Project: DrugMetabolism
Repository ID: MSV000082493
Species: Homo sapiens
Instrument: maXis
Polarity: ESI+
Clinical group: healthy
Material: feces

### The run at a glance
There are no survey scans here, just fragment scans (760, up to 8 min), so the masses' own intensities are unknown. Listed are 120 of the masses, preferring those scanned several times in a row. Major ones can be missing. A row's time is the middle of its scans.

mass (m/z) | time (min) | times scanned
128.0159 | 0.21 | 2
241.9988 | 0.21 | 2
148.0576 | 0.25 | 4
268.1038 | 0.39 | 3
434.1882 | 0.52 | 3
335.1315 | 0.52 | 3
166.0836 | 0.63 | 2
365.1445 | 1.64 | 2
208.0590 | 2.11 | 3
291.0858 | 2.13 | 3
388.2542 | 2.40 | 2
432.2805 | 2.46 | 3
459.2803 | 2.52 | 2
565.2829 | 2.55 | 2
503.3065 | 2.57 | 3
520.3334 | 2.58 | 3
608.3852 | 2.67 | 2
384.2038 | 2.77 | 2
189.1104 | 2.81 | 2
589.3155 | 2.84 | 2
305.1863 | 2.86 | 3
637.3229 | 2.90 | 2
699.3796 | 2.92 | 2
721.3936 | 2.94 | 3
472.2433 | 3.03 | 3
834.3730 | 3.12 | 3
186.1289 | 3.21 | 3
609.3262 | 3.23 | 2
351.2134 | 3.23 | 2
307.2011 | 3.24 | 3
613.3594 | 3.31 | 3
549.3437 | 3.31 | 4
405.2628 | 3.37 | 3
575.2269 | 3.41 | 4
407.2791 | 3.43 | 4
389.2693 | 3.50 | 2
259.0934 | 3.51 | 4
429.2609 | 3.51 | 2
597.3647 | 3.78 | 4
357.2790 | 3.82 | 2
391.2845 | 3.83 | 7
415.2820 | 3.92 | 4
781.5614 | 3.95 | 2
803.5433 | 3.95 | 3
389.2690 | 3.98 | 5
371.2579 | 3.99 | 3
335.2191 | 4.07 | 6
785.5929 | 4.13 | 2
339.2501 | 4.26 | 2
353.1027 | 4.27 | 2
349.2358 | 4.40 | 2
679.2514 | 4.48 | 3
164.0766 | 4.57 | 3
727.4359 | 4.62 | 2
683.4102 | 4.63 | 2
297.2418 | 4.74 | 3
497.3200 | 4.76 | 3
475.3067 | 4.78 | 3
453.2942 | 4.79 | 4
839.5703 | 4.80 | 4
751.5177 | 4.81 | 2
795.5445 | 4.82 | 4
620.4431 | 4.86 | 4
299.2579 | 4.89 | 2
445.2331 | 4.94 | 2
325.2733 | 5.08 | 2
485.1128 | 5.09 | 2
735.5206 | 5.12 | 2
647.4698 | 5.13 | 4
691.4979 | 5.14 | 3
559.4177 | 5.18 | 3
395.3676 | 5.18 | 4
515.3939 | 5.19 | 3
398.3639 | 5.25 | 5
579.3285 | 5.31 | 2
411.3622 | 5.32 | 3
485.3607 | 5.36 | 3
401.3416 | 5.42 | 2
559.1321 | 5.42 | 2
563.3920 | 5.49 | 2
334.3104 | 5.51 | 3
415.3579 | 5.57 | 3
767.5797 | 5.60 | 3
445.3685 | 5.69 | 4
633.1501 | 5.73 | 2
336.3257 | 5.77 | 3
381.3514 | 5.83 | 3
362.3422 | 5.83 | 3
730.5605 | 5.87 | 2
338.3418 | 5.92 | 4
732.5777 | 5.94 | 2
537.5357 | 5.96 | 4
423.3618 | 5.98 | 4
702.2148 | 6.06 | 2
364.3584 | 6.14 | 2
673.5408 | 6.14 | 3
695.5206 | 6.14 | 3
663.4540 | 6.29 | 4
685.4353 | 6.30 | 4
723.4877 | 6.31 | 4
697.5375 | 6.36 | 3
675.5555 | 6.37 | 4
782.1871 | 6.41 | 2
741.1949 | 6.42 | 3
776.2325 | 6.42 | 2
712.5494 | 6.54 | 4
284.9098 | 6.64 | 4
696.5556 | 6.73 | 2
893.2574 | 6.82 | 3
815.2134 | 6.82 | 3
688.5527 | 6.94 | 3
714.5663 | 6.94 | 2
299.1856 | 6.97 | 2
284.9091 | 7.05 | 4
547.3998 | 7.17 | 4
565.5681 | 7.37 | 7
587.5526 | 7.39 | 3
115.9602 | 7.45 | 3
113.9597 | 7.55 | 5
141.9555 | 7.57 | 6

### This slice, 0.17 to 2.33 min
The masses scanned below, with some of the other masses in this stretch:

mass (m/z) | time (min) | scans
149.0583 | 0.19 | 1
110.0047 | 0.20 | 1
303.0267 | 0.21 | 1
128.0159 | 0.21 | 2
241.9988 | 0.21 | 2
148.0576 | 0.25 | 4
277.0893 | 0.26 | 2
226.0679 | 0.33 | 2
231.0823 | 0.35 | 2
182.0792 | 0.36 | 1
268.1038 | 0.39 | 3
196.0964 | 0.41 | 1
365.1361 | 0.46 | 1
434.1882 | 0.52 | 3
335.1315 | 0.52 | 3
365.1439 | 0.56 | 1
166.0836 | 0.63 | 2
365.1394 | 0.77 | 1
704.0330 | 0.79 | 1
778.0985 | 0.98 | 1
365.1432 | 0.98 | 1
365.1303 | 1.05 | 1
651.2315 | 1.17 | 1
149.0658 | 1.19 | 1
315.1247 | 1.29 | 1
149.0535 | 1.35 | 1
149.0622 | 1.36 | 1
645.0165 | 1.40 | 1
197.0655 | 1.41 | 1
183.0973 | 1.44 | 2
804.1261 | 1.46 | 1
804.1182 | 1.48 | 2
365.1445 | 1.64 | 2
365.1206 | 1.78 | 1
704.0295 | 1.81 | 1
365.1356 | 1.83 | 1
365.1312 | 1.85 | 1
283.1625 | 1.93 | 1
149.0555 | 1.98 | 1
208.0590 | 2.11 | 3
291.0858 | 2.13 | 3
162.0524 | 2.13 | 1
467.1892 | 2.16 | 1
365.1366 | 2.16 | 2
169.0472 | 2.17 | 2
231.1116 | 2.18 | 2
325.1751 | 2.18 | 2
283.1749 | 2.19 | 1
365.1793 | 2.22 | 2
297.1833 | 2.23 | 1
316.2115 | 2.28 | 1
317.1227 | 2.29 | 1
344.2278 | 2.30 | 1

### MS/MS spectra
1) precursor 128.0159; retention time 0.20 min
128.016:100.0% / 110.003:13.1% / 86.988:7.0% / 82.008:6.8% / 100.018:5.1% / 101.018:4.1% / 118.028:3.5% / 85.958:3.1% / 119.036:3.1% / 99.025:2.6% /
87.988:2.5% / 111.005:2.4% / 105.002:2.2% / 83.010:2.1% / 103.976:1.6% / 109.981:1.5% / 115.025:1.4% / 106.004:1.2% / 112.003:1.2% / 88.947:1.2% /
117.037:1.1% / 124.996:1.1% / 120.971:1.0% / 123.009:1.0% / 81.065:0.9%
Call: The ion is C5H6NOS+. A better scan would help confirm this.

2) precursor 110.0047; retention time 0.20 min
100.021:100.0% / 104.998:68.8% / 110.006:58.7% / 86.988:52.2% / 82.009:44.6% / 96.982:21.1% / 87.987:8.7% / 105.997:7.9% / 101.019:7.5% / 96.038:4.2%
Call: Tentative composition C5H4NS+. This ion alone may not settle the call. Some main peaks are unassigned, so the spectrum may be mixed.

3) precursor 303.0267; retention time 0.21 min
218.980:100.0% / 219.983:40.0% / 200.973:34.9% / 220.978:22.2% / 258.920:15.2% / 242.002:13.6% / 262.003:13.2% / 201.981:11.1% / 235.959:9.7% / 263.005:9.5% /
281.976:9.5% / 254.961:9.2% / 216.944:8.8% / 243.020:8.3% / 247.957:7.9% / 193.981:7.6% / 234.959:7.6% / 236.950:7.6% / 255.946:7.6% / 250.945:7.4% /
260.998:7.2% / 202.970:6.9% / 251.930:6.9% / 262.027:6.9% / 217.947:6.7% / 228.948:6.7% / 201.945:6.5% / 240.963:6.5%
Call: Tentative formulas, best first: C10H11N2O7S+, score 0.19. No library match.

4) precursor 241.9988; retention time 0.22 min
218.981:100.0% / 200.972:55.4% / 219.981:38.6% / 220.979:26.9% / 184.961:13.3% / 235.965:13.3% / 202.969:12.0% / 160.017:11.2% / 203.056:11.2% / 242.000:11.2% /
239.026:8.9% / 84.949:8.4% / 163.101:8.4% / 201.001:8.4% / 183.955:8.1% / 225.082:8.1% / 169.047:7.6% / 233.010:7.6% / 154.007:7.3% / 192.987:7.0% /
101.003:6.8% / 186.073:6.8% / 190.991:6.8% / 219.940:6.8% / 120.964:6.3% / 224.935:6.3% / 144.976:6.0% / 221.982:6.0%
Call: Reads as inorganic or metal-containing ion. A better scan would help confirm this. Confidence 0.77.

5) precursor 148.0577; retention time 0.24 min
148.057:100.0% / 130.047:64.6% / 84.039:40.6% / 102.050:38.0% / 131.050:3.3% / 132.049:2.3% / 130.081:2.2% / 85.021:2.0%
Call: The ion is C3H11NNaO4+. This ion alone may not settle the call.

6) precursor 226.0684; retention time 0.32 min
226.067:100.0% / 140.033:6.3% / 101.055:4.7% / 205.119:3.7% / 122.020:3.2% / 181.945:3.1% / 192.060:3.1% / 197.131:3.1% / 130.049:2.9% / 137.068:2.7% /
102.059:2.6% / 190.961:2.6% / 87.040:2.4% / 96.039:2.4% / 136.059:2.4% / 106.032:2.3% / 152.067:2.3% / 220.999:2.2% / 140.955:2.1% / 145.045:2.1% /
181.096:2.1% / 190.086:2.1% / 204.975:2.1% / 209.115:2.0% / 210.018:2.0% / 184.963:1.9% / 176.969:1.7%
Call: The ion is C8H13NNaO5+. This ion alone may not settle the call.

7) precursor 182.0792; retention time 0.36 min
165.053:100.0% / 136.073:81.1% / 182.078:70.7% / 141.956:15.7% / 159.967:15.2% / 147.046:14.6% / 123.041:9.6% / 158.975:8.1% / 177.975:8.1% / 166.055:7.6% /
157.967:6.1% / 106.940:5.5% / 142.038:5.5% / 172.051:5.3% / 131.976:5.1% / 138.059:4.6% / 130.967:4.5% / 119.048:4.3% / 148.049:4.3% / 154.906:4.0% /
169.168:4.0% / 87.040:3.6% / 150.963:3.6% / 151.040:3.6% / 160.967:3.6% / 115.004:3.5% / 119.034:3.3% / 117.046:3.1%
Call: Neutral losses: NH3 to 165.053, CH2O2 to 136.073. No confident formula. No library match.

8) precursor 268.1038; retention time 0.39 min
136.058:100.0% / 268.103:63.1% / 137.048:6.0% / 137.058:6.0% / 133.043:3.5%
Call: [M+H]+ of C10H13N5O4, probably Adenosine, Nc1ncnc2c1ncn2C1OC(CO)C(O)C1O. Confidence 0.80.
Chance of each structure for C10H13N5O4 [M+H]+:
  0.80 Adenosine, Nc1ncnc2c1ncn2C1OC(CO)C(O)C1O
  0.20 none of these

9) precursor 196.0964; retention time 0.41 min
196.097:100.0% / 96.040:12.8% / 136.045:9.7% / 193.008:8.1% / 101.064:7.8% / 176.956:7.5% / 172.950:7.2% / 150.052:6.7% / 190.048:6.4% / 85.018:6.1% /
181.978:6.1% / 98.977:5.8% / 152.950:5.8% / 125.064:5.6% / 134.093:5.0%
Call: Tentative composition C10H14NO3+. The call may need more than this one scan.

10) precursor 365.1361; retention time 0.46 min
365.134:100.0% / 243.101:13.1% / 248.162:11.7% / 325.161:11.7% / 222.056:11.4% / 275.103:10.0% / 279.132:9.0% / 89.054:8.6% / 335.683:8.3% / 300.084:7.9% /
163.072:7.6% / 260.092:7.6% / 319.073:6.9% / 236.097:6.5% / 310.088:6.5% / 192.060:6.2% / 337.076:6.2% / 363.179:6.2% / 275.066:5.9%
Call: The ion is C20H22NaO5+. This ion alone may not settle the call.

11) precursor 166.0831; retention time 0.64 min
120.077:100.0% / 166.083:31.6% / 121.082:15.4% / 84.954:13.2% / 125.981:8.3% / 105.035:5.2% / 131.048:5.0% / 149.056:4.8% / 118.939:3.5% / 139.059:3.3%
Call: Neutral losses: CH2O2 to 120.077. Tentative formulas, best first: C4H12N3O4+, score 0.11; C7H13NNaO2+, score 0.10. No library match.

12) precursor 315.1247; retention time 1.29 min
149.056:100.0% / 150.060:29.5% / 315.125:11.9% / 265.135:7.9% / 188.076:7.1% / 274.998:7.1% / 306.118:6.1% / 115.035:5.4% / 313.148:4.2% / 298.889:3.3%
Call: Tentative composition C18H19O5+. A better scan would help confirm this. Some main peaks are unassigned, so the spectrum may be mixed.

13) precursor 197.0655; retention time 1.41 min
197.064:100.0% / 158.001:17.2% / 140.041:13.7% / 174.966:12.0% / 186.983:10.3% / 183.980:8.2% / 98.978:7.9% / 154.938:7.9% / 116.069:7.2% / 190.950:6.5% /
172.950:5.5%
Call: Tentative composition C7H9N4O3+. A better scan would help confirm this.

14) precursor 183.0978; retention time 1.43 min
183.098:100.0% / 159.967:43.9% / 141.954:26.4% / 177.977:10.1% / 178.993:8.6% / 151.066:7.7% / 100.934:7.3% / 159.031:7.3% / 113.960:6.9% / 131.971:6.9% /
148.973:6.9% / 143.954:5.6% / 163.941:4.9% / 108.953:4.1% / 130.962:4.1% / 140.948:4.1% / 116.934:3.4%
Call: Reads as inorganic or metal-containing ion. Confidence 0.80.

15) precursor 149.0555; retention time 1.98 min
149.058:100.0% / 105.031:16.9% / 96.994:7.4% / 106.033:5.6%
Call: Tentative composition C7H10NaO2+. May be an in-source fragment. Confidence 0.70.
Peak formulas, by exact mass:
  m/z 149.058 C7H10NaO2+ (precursor)
  m/z 105.031 C5H6NaO+ loss of C2H4O

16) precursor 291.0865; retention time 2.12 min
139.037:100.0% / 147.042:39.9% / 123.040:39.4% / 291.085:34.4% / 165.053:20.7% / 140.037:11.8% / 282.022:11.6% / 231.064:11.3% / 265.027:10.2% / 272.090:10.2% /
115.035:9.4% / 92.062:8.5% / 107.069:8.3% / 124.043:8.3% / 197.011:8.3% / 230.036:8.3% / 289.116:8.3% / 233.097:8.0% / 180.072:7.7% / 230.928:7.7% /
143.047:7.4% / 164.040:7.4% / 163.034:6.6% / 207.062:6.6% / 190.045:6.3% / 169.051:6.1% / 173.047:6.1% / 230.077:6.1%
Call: C15H15O6+; most likely C15H14O6 as [M+H]+. No structure assigned. Some main peaks are unassigned, so the spectrum may be mixed.

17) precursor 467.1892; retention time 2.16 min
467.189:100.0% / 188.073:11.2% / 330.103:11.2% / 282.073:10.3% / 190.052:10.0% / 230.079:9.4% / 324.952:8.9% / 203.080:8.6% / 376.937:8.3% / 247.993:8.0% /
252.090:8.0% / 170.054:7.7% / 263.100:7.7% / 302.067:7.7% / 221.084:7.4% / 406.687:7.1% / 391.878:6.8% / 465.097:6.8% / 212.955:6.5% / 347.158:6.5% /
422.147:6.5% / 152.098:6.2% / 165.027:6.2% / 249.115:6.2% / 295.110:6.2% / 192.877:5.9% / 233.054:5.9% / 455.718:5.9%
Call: Tentative composition C21H32NaO10+. This ion alone may not settle the call.

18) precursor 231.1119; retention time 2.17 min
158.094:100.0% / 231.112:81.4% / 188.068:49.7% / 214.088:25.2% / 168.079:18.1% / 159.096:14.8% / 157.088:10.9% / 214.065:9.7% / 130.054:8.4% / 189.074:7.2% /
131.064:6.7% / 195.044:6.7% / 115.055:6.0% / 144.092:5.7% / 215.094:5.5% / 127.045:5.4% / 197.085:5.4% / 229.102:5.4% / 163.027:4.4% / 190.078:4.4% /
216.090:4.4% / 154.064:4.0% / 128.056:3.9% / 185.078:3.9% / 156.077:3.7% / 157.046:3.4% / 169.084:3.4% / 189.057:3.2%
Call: [M+H]+ of C13H14N2O2; best candidate, uncertain: Tetrahydroharman-3-carboxylic acid, CC1NC(C(=O)O)Cc2c1[nH]c1ccccc21. Confidence 0.70. Class: Harmala alkaloids.
Chance of each structure for C13H14N2O2 [M+H]+:
  0.70 Tetrahydroharman-3-carboxylic acid, CC1NC(C(=O)O)Cc2c1[nH]c1ccccc21
  0.30 none of these
Peak formulas, by exact mass:
  m/z 231.112 C13H15N2O2+ (precursor)
  m/z 188.068 C11H10NO2+ loss of C2H5N
  m/z 168.079 C12H10N+ loss of CH5NO2
  m/z 158.094 C11H12N+ loss of C2H3NO2
  m/z 154.064 C11H8N+ loss of C2H7NO2
  m/z 115.055 C9H7+

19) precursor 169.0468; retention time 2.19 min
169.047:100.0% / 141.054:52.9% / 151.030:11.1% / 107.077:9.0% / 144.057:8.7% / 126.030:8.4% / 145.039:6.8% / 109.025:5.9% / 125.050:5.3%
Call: Tentative composition C6H10NaO4+. A better scan would help confirm this.

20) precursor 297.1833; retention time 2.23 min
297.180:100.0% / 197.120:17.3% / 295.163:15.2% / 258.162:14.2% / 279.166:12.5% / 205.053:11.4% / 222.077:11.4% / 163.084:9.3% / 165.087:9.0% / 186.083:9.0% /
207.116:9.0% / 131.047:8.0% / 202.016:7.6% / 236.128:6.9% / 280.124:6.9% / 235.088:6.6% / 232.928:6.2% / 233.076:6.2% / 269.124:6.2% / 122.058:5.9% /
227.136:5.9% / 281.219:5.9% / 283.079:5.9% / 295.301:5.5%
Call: Tentative composition C15H25N2O4+. A better scan would help confirm this.

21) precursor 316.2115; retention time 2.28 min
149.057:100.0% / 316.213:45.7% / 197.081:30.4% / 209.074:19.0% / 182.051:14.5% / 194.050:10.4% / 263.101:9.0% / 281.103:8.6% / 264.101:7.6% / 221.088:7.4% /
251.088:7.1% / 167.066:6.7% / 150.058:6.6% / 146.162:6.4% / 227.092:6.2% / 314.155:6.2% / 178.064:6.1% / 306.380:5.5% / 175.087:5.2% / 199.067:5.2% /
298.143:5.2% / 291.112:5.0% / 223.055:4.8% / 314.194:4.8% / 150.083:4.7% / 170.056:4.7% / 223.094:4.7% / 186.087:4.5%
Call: Tentative composition C16H30NO5+. A better scan would help confirm this. Some main peaks are unassigned, so the spectrum may be mixed.

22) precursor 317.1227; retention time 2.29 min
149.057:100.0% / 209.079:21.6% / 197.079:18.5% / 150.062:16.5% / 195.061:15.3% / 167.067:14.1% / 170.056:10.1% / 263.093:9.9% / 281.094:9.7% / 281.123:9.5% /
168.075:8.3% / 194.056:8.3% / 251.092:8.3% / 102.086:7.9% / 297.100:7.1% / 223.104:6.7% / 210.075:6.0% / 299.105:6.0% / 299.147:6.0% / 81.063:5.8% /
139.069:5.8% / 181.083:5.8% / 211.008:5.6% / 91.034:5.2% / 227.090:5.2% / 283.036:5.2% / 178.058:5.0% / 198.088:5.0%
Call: The ion is C14H21O8+. A better scan would help confirm this. Some main peaks are unassigned, so the spectrum may be mixed.

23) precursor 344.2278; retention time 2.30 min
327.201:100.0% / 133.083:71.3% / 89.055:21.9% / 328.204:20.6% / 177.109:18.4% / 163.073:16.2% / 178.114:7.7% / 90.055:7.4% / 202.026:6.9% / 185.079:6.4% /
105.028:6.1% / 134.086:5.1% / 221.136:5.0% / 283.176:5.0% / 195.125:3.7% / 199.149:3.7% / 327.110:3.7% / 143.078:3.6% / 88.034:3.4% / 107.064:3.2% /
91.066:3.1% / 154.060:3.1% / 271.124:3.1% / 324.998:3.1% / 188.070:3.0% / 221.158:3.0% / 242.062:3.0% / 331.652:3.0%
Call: Tentative composition C14H34NO8+. This ion alone may not settle the call. Some main peaks are unassigned, so the spectrum may be mixed.

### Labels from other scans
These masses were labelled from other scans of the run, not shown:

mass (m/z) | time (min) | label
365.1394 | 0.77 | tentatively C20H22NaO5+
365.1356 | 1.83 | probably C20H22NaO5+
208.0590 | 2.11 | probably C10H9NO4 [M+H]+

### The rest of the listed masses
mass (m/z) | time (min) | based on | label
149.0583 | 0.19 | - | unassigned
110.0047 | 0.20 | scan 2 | tentatively C5H4NS+ (the spectrum may be mixed)
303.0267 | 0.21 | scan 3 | unassigned
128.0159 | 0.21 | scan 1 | probably C5H6NOS+
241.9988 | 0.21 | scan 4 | probably an inorganic or metal-containing ion
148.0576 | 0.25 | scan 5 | probably C3H11NNaO4+
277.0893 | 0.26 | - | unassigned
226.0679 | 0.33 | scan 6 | probably C8H13NNaO5+
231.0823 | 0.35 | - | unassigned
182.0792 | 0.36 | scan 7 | unassigned
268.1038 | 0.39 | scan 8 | likely Adenosine, C10H13N5O4 [M+H]+
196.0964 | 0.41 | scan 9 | tentatively C10H14NO3+
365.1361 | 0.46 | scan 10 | probably C20H22NaO5+
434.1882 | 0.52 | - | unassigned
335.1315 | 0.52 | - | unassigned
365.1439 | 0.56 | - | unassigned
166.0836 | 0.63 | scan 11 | unassigned
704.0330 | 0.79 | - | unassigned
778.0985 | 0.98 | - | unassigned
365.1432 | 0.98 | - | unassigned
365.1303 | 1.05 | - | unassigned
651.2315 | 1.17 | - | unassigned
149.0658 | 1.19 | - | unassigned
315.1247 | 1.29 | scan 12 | tentatively C18H19O5+ (the spectrum may be mixed)
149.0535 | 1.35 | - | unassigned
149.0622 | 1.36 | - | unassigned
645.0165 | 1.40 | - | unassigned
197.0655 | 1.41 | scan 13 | tentatively C7H9N4O3+
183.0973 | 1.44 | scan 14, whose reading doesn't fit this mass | unassigned
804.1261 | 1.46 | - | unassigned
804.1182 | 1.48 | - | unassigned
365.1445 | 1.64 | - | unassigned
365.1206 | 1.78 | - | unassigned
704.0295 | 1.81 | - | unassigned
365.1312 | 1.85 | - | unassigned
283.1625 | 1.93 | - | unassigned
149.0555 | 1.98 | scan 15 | tentatively C7H10NaO2+
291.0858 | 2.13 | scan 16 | probably C15H14O6 [M+H]+ (the spectrum may be mixed)
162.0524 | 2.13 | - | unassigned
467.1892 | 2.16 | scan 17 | tentatively C21H32NaO10+
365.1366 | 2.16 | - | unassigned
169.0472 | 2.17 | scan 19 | tentatively C6H10NaO4+
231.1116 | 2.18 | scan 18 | tentatively Tetrahydroharman-3-carboxylic acid, C13H14N2O2 [M+H]+
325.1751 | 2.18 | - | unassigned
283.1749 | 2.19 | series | probably a PEG-type polymer or detergent, in a series 44.026 Da apart in neutral mass
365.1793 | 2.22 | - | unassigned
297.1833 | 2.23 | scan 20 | tentatively C15H25N2O4+
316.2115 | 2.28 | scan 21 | tentatively C16H30NO5+ (the spectrum may be mixed)
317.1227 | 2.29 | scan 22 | probably C14H21O8+ (the spectrum may be mixed)
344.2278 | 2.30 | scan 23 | tentatively C14H34NO8+ (the spectrum may be mixed)